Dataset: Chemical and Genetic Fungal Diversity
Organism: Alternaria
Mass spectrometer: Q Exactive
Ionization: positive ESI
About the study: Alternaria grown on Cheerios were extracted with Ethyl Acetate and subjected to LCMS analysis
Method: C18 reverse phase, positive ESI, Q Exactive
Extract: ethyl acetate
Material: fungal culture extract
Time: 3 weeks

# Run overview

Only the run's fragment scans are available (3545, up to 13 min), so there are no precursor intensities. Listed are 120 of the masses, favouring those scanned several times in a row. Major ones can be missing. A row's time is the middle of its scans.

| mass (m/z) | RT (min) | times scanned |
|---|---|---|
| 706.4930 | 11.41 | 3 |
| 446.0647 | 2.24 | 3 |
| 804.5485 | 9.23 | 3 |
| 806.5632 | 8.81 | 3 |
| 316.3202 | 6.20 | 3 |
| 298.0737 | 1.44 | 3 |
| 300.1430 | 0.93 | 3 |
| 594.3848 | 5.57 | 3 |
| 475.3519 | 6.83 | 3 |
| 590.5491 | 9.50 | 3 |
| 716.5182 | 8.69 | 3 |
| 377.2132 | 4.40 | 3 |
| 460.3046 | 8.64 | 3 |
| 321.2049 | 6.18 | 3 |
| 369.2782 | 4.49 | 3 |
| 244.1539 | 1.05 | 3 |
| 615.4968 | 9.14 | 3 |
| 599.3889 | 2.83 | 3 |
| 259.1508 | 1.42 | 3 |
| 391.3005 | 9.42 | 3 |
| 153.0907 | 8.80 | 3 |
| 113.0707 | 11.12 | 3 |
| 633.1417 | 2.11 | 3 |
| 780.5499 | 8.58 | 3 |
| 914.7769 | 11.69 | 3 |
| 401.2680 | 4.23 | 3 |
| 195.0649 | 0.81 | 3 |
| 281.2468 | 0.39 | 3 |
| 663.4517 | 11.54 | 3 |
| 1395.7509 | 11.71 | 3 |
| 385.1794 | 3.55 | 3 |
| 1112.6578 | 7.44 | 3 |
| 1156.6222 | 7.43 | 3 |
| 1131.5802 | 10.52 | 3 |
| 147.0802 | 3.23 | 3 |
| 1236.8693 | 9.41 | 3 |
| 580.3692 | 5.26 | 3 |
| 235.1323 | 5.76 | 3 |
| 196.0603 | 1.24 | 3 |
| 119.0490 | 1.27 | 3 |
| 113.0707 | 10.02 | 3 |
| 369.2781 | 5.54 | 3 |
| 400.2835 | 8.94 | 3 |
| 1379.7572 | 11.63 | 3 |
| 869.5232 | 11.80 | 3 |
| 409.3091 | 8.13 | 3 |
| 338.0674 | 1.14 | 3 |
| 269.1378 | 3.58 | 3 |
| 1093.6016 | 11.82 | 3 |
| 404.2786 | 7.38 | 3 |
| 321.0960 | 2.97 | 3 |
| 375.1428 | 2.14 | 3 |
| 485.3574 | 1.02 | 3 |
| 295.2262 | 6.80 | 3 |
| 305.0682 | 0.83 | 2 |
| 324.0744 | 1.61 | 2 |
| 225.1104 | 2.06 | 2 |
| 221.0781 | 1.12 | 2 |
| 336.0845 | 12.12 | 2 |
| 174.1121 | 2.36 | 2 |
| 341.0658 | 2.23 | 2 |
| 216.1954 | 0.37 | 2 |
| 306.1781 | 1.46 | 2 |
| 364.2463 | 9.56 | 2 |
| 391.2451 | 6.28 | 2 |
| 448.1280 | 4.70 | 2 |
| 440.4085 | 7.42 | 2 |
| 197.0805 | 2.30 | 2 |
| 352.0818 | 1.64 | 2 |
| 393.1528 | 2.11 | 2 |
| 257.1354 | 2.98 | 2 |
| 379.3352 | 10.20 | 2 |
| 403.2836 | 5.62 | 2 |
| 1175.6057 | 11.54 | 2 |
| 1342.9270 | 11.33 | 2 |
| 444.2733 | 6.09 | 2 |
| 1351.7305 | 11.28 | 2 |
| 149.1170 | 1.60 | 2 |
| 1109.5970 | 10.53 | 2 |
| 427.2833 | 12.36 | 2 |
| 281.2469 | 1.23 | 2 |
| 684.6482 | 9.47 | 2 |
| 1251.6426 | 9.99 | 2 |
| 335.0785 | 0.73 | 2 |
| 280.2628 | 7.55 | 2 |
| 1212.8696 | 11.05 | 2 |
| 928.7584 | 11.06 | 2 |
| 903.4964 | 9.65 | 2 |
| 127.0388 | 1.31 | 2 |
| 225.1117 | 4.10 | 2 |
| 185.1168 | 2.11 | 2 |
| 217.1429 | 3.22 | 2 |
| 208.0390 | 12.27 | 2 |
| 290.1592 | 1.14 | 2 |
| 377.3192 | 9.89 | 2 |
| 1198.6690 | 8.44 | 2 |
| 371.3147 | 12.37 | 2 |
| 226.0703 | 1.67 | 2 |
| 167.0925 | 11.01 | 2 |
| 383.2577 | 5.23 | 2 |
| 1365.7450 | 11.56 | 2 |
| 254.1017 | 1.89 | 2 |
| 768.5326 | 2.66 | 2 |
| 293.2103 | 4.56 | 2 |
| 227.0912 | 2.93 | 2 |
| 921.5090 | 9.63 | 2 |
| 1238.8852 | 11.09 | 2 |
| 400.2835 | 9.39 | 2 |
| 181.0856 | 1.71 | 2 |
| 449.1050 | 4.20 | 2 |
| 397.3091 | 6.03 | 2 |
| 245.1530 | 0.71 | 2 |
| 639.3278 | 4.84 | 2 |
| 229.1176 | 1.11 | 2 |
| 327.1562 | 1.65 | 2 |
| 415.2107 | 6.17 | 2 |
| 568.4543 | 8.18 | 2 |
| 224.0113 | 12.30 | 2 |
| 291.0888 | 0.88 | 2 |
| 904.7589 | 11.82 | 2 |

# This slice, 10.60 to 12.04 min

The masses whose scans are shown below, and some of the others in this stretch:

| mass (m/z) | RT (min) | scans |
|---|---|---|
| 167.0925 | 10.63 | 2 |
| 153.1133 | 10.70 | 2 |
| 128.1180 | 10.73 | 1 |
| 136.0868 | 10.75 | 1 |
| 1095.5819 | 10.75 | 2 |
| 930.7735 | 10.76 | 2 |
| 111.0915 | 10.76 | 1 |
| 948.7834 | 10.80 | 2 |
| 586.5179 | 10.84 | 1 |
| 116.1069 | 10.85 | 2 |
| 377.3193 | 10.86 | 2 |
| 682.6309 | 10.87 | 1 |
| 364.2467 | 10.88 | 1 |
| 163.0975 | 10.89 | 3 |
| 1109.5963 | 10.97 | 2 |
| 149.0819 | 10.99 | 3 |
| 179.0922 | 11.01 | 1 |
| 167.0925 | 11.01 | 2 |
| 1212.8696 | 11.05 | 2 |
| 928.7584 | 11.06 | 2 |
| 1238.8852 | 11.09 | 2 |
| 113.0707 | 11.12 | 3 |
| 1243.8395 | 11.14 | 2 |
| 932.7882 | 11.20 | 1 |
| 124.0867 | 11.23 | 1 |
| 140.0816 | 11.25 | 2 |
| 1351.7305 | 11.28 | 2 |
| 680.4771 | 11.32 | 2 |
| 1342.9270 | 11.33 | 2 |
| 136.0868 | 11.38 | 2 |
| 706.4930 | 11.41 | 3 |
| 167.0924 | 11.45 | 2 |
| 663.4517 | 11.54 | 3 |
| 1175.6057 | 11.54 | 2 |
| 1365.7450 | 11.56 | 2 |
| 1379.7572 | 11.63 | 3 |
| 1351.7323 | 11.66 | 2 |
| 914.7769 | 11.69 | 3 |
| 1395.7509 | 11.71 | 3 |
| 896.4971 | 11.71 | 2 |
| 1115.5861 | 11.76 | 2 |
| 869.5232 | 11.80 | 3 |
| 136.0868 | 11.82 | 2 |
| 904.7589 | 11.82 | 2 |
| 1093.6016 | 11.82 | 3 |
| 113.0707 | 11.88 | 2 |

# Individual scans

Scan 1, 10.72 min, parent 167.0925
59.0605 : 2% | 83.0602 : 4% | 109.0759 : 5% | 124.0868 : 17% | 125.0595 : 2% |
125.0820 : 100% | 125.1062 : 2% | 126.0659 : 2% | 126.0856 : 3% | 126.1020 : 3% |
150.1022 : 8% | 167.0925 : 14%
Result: Ion C7H11N4O+, likely [M+H]+ of C7H10N4O; structure open.
Fragment ions:
- 83.0602 C4H7N2+ loss of C3H4N2O
- 109.0759 C6H9N2+ loss of CH2N2O
- 124.0868 C6H10N3+ loss of HNCO
- 125.0820 C5H9N4+ loss of C2H2O
- 167.0925 C7H11N4O+ (precursor)
Structure candidates for C7H10N4O [M+H]+, most likely first:
- 6% CC(=O)Nc1nc(C)nc(C)n1 (in silico)
- 5% CC(=O)Nc1nnc(C)c(C)n1 (in silico)
- 4% N-[6-(methylamino)pyrimidin-4-yl]acetamide, CNc1cc(NC(C)=O)ncn1
- 85% something else

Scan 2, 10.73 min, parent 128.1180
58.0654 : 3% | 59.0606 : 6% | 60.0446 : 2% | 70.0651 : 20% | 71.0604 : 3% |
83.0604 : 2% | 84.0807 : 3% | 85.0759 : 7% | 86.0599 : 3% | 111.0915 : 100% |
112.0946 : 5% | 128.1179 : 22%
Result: Composition C6H14N3+; not identified further.
Fragment ions:
- 59.0606 C2H7N2+ loss of C4H7N
- 70.0651 C4H8N+ loss of C2H6N2
- 85.0759 C4H9N2+ loss of C2H5N
- 111.0915 C6H11N2+ loss of NH3
- 128.1179 C6H14N3+ (precursor)
Structure candidates for C6H13N3 [M+H]+, most likely first:
- 12% (2-methyl-1,4,5,6-tetrahydropyrimidin-6-yl)methanamine, CC1=NCCC(CN)N1
- 6% 3-(3-aminopropylamino)propanenitrile, N#CCCNCCCN
- 82% something else

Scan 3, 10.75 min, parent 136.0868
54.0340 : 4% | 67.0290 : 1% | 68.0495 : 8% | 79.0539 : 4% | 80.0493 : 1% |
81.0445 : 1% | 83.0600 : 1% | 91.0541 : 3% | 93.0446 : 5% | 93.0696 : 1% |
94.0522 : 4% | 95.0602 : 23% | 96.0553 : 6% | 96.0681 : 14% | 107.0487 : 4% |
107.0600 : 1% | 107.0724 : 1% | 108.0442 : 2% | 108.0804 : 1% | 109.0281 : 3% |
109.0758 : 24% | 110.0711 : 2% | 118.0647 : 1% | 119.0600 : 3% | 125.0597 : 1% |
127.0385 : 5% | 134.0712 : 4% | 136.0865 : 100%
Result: Composition C7H10N3+; not identified further.
Fragment ions:
- 54.0340 C3H4N+ loss of C4H6N2
- 68.0495 C4H6N+ loss of C3H4N2
- 79.0539 C6H7+ loss of CH3N3
- 80.0493 C5H6N+ loss of C2H4N2
- 81.0445 C4H5N2+ loss of C3H5N
- 83.0600 C4H7N2+ loss of C3H3N
- 93.0446 C5H5N2+ loss of C2H5N
- 94.0522 C5H6N2+•
- 95.0602 C5H7N2+ loss of C2H3N
- 96.0553 C4H6N3+ loss of C3H4
- 109.0758 C6H9N2+ loss of HCN
- 110.0711 C5H8N3+ loss of C2H2
- 119.0600 C7H7N2+ loss of NH3
- 136.0865 C7H10N3+ (precursor)

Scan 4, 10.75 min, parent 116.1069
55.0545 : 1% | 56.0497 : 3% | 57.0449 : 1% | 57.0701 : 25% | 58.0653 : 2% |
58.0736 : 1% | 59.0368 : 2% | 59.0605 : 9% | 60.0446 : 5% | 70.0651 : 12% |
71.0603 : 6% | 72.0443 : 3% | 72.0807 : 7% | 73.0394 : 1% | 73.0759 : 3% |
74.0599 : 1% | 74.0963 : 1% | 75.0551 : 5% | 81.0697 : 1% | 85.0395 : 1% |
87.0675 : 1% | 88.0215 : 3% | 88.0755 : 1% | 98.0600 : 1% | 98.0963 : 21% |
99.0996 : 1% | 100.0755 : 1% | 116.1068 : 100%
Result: Composition C6H14NO+; not identified further.
Fragment ions:
- 56.0497 C3H6N+ loss of C3H8O
- 57.0701 C4H9+ loss of C2H5NO
- 58.0653 C3H8N+ loss of C3H6O
- 60.0446 C2H6NO+ loss of C4H8
- 70.0651 C4H8N+ loss of C2H6O
- 72.0443 C3H6NO+ loss of C3H8
- 72.0807 C4H10N+ loss of C2H4O
- 74.0599 C3H8NO+ loss of C3H6
- 98.0963 C6H12N+ loss of H2O
- 100.0755 C5H10NO+ loss of CH4
- 116.1068 C6H14NO+ (precursor)

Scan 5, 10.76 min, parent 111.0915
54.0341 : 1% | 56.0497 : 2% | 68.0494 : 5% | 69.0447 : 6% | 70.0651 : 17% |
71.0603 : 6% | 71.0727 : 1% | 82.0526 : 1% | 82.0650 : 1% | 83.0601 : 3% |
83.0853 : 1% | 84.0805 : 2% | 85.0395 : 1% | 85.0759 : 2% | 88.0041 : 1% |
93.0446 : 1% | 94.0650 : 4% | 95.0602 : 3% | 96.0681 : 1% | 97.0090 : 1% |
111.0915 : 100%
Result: Composition C6H11N2+; not identified further.
Fragment ions:
- 54.0341 C3H4N+ loss of C3H7N
- 56.0497 C3H6N+ loss of C3H5N
- 68.0494 C4H6N+ loss of C2H5N
- 69.0447 C3H5N2+ loss of C3H6
- 70.0651 C4H8N+ loss of C2H3N
- 71.0603 C3H7N2+ loss of C3H4
- 82.0650 C5H8N+ loss of CH3N
- 83.0601 C4H7N2+ loss of C2H4
- 84.0805 C5H10N+ loss of HCN
- 85.0759 C4H9N2+ loss of C2H2
- 94.0650 C6H8N+ loss of NH3
- 95.0602 C5H7N2+ loss of CH4
- 111.0915 C6H11N2+ (precursor)

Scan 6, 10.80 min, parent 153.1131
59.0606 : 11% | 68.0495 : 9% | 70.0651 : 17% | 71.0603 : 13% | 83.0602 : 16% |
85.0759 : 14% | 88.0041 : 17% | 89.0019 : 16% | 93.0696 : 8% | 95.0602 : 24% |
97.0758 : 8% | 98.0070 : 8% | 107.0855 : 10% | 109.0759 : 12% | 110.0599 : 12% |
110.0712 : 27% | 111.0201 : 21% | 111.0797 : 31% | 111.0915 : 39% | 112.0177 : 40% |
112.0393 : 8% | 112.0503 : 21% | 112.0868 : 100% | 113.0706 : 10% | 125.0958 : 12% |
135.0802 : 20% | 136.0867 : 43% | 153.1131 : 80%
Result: Composition C7H13N4+; not identified further.
Fragment ions:
- 59.0606 C2H7N2+ loss of C5H6N2
- 68.0495 C4H6N+ loss of C3H7N3
- 70.0651 C4H8N+ loss of C3H5N3
- 71.0603 C3H7N2+ loss of C4H6N2
- 83.0602 C4H7N2+ loss of C3H6N2
- 85.0759 C4H9N2+ loss of C3H4N2
- 95.0602 C5H7N2+ loss of C2H6N2
- 97.0758 C5H9N2+ loss of C2H4N2
- 109.0759 C6H9N2+ loss of CH4N2
- 110.0712 C5H8N3+ loss of C2H5N
- 111.0915 C6H11N2+ loss of CH2N2
- 112.0868 C5H10N3+ loss of C2H3N
- 136.0867 C7H10N3+ loss of NH3
- 153.1131 C7H13N4+ (precursor)

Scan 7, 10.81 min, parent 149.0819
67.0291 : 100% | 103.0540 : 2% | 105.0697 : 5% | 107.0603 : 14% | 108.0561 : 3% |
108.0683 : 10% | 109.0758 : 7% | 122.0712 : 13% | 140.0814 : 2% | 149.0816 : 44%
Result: Composition C7H9N4+; not identified further.
Fragment ions:
- 67.0291 C3H3N2+ loss of C4H6N2
- 107.0603 C6H7N2+ loss of CH2N2
- 108.0683 C6H8N2+•
- 109.0758 C6H9N2+ loss of CN2
- 122.0712 C6H8N3+ loss of HCN
- 149.0816 C7H9N4+ (precursor)

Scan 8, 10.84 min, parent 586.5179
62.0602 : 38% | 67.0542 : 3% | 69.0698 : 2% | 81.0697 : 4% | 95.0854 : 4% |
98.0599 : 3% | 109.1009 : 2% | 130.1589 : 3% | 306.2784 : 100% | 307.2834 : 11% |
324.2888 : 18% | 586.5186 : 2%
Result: Ion C38H68NO3+, likely [M+H]+ of C38H67NO3; structure open.
Fragment ions:
- 62.0602 C2H8NO+
- 306.2784 C20H36NO+
- 324.2888 C20H38NO2+
- 586.5186 C38H68NO3+ (precursor)
Structure candidates for C38H67NO3 [M+H]+, most likely first:
- 17% CCCCCC=CCC=CCCCCCCCC(=O)NCCOC(=O)CCCCCCCC=CCC=CCCCCC (in silico)
- 14% CCCCCC=CCC=CCCCCCCCC(=O)N(CCO)C(=O)CCCCCCCC=CCC=CCCCCC
- 69% something else

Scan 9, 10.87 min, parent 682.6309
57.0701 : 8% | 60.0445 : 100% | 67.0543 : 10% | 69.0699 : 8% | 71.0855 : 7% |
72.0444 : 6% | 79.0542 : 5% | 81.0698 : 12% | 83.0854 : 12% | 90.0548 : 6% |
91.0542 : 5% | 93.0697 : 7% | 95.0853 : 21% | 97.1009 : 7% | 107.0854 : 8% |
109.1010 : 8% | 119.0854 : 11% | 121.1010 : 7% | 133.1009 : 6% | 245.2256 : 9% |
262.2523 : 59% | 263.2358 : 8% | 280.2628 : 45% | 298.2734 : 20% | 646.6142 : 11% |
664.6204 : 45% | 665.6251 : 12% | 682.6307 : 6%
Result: Ion C42H84NO5+, likely [M+H]+ of C42H83NO5; structure open.
Fragment ions:
- 57.0701 C4H9+
- 60.0445 C2H6NO+
- 67.0543 C5H7+
- 69.0699 C5H9+
- 71.0855 C5H11+
- 72.0444 C3H6NO+
- 79.0542 C6H7+
- 81.0698 C6H9+
- 83.0854 C6H11+
- 90.0548 C3H8NO2+
- 91.0542 C7H7+
- 93.0697 C7H9+
- 95.0853 C7H11+
- 97.1009 C7H13+
- 107.0854 C8H11+
- 109.1010 C8H13+
- 119.0854 C9H11+
- 121.1010 C9H13+
- 133.1009 C10H13+
- 245.2256 C18H29+
- 262.2523 C18H32N+
- 263.2358 C18H31O+
- 280.2628 C18H34NO+
- 298.2734 C18H36NO2+
- 646.6142 C42H80NO3+ loss of 2 H2O
- 664.6204 C42H82NO4+ loss of H2O
- 682.6307 C42H84NO5+ (precursor)

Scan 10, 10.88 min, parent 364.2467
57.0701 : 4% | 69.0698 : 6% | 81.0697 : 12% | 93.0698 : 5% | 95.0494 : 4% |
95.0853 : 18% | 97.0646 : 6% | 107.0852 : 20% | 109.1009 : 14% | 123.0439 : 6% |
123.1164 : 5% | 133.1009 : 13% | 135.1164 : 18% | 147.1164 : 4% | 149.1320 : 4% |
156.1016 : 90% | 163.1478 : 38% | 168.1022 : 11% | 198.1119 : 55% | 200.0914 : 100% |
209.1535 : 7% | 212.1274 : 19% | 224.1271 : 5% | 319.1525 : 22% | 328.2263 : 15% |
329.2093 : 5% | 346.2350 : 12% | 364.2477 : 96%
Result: Composition C21H34NO4+; not identified further.
Fragment ions:
- 57.0701 C4H9+
- 69.0698 C5H9+
- 81.0697 C6H9+
- 93.0698 C7H9+
- 95.0494 C6H7O+
- 95.0853 C7H11+
- 97.0646 C6H9O+
- 107.0852 C8H11+
- 109.1009 C8H13+
- 123.0439 C7H7O2+
- 123.1164 C9H15+
- 133.1009 C10H13+
- 135.1164 C10H15+
- 147.1164 C11H15+
- 149.1320 C11H17+
- 156.1016 C8H14NO2+
- 163.1478 C12H19+
- 168.1022 C9H14NO2+
- 198.1119 C10H16NO3+
- 200.0914 C9H14NO4+
- 209.1535 C13H21O2+
- 212.1274 C11H18NO3+
- 224.1271 C12H18NO3+
- 328.2263 C21H30NO2+ loss of 2 H2O
- 329.2093 C21H29O3+ loss of H2O + NH3
- 364.2477 C21H34NO4+ (precursor)

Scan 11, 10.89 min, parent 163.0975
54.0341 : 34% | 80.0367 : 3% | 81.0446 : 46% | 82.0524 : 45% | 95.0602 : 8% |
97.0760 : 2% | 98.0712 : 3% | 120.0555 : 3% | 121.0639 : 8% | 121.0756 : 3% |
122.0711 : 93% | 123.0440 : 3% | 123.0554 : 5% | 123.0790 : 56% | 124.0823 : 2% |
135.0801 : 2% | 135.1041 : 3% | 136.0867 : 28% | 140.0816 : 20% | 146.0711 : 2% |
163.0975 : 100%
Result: Composition C8H11N4+; not identified further.
Fragment ions:
- 54.0341 C3H4N+
- 81.0446 C4H5N2+ loss of C4H6N2
- 95.0602 C5H7N2+ loss of C3H4N2
- 122.0711 C6H8N3+ loss of C2H3N
- 123.0790 C6H9N3+•
- 136.0867 C7H10N3+ loss of HCN
- 163.0975 C8H11N4+ (precursor)

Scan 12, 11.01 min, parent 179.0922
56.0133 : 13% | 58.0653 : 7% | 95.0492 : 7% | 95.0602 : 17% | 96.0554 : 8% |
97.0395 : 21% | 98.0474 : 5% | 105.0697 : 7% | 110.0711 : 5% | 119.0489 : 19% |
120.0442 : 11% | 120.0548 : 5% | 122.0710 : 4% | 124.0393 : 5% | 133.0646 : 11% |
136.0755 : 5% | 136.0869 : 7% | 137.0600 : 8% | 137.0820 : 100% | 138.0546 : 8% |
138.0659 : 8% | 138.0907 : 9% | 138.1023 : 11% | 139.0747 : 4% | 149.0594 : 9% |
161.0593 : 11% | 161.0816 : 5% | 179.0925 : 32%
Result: Ion C8H11N4O+, likely [M+H]+ of C8H10N4O; structure open.
Fragment ions:
- 56.0133 C2H2NO+
- 58.0653 C3H8N+
- 95.0492 C6H7O+ loss of C2H4N4
- 95.0602 C5H7N2+ loss of C3H4N2O
- 96.0554 C4H6N3+ loss of C4H5NO
- 97.0395 C4H5N2O+ loss of C4H6N2
- 110.0711 C5H8N3+ loss of C3H3NO
- 120.0442 C7H6NO+ loss of CH5N3
- 122.0710 C6H8N3+ loss of C2H3NO
- 136.0869 C7H10N3+ loss of HNCO
- 137.0820 C6H9N4+ loss of C2H2O
- 138.0659 C6H8N3O+ loss of C2H3N
- 161.0816 C8H9N4+ loss of H2O
- 179.0925 C8H11N4O+ (precursor)

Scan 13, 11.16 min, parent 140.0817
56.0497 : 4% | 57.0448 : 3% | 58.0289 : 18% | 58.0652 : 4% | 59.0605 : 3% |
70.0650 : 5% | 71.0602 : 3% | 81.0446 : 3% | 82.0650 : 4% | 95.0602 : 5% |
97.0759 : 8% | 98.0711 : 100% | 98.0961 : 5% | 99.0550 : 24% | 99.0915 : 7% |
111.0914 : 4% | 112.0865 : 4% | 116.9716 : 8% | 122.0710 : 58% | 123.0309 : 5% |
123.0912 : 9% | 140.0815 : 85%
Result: Ion C6H10N3O+, likely [M+H]+ of C6H9N3O; structure open.
Fragment ions:
- 56.0497 C3H6N+ loss of C3H4N2O
- 58.0289 C2H4NO+ loss of C4H6N2
- 58.0652 C3H8N+ loss of C3H2N2O
- 70.0650 C4H8N+ loss of C2H2N2O
- 95.0602 C5H7N2+ loss of CH3NO
- 97.0759 C5H9N2+ loss of HNCO
- 98.0711 C4H8N3+ loss of C2H2O
- 99.0550 C4H7N2O+ loss of C2H3N
- 112.0865 C5H10N3+ loss of CO
- 122.0710 C6H8N3+ loss of H2O
- 140.0815 C6H10N3O+ (precursor)

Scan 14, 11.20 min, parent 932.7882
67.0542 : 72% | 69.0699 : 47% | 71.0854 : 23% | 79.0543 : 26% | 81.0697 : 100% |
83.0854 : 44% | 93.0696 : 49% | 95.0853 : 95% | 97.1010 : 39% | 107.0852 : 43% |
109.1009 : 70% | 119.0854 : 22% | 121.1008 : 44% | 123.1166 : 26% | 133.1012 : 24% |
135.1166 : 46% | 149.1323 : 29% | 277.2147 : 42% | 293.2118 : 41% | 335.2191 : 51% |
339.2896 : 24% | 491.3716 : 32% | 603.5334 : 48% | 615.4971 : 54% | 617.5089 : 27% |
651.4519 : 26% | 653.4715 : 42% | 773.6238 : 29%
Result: Best ion formula, uncertain: C57H106NO8+.
Fragment ions:
- 67.0542 C5H7+
- 69.0699 C5H9+
- 71.0854 C5H11+
- 79.0543 C6H7+
- 81.0697 C6H9+
- 83.0854 C6H11+
- 93.0696 C7H9+
- 95.0853 C7H11+
- 97.1010 C7H13+
- 107.0852 C8H11+
- 109.1009 C8H13+
- 119.0854 C9H11+
- 121.1008 C9H13+
- 123.1166 C9H15+
- 133.1012 C10H13+
- 135.1166 C10H15+
- 149.1323 C11H17+
- 277.2147 C18H29O2+
- 339.2896 C21H39O3+
- 491.3716 C30H51O5+
- 603.5334 C39H71O4+
- 615.4971 C39H67O5+

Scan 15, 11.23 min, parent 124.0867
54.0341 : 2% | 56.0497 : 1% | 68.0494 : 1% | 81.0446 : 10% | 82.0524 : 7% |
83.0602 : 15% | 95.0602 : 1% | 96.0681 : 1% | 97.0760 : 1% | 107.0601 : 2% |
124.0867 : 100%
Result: Composition C6H10N3+; not identified further.
Fragment ions:
- 54.0341 C3H4N+ loss of C3H6N2
- 56.0497 C3H6N+ loss of C3H4N2
- 68.0494 C4H6N+ loss of C2H4N2
- 81.0446 C4H5N2+ loss of C2H5N
- 83.0602 C4H7N2+ loss of C2H3N
- 95.0602 C5H7N2+ loss of CH3N
- 97.0760 C5H9N2+ loss of HCN
- 107.0601 C6H7N2+ loss of NH3
- 124.0867 C6H10N3+ (precursor)

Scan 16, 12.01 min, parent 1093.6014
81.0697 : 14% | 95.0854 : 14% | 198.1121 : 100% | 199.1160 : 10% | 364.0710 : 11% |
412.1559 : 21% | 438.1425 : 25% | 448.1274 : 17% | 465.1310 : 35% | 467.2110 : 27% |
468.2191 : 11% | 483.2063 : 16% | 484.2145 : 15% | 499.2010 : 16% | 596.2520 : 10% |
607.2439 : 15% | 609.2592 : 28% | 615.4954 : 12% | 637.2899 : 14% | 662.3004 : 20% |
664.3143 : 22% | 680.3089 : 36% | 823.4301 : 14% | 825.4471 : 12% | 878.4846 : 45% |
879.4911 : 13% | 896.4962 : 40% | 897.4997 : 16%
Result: Fragments with one fitting formula: 95.0854 C7H11+, 81.0697 C6H9+.

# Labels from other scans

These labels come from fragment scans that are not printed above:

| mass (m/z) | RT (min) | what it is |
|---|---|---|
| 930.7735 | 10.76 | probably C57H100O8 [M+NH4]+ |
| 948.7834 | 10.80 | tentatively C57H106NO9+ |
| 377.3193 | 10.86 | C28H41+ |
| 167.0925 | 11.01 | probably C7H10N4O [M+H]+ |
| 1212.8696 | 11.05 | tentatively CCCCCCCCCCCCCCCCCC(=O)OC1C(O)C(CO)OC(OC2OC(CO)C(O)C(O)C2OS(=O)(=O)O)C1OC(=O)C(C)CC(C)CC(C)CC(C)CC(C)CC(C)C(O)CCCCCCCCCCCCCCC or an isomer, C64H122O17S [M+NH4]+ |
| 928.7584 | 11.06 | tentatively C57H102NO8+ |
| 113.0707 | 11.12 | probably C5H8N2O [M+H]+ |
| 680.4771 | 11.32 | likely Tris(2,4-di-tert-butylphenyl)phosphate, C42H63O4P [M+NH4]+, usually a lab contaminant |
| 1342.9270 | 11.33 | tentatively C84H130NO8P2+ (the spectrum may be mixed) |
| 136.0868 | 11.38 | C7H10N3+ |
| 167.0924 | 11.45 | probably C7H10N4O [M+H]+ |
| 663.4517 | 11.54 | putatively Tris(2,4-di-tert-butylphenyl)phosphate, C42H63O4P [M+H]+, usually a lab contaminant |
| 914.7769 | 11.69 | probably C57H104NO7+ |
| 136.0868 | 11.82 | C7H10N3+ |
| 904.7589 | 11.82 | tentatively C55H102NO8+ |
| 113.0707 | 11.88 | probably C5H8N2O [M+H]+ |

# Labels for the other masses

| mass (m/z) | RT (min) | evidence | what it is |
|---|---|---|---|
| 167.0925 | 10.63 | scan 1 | probably C7H10N4O [M+H]+ |
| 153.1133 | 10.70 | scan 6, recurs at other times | C7H13N4+ (perhaps background, or a peak's tail) |
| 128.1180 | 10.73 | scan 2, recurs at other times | C6H14N3+ (perhaps background, or a peak's tail) |
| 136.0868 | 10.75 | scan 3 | C7H10N3+ |
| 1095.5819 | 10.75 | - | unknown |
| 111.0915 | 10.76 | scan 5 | C6H11N2+ |
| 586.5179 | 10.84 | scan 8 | probably C38H67NO3 [M+H]+ |
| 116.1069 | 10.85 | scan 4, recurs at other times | C6H14NO+ (perhaps background, or a peak's tail) |
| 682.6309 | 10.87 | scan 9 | probably C42H83NO5 [M+H]+ |
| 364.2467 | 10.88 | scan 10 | C21H34NO4+ |
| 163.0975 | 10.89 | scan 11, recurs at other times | C8H11N4+ (perhaps background, or a peak's tail) |
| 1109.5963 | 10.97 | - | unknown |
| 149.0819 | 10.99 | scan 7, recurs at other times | C7H9N4+ (perhaps background, or a peak's tail) |
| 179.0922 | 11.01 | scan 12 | probably C8H10N4O [M+H]+ |
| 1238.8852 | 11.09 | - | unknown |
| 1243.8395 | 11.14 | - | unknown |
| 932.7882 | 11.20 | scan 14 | tentatively C57H106NO8+ |
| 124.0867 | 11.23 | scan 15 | C6H10N3+ |
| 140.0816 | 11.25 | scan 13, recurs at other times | probably C6H9N3O [M+H]+ (perhaps background, or a peak's tail) |
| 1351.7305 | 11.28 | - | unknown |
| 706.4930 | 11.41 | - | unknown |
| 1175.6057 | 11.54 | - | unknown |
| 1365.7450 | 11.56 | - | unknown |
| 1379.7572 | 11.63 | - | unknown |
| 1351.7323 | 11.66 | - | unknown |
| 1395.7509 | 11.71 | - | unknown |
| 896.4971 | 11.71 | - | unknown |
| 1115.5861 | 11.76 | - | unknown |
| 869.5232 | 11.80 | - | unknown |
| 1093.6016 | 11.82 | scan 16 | unknown |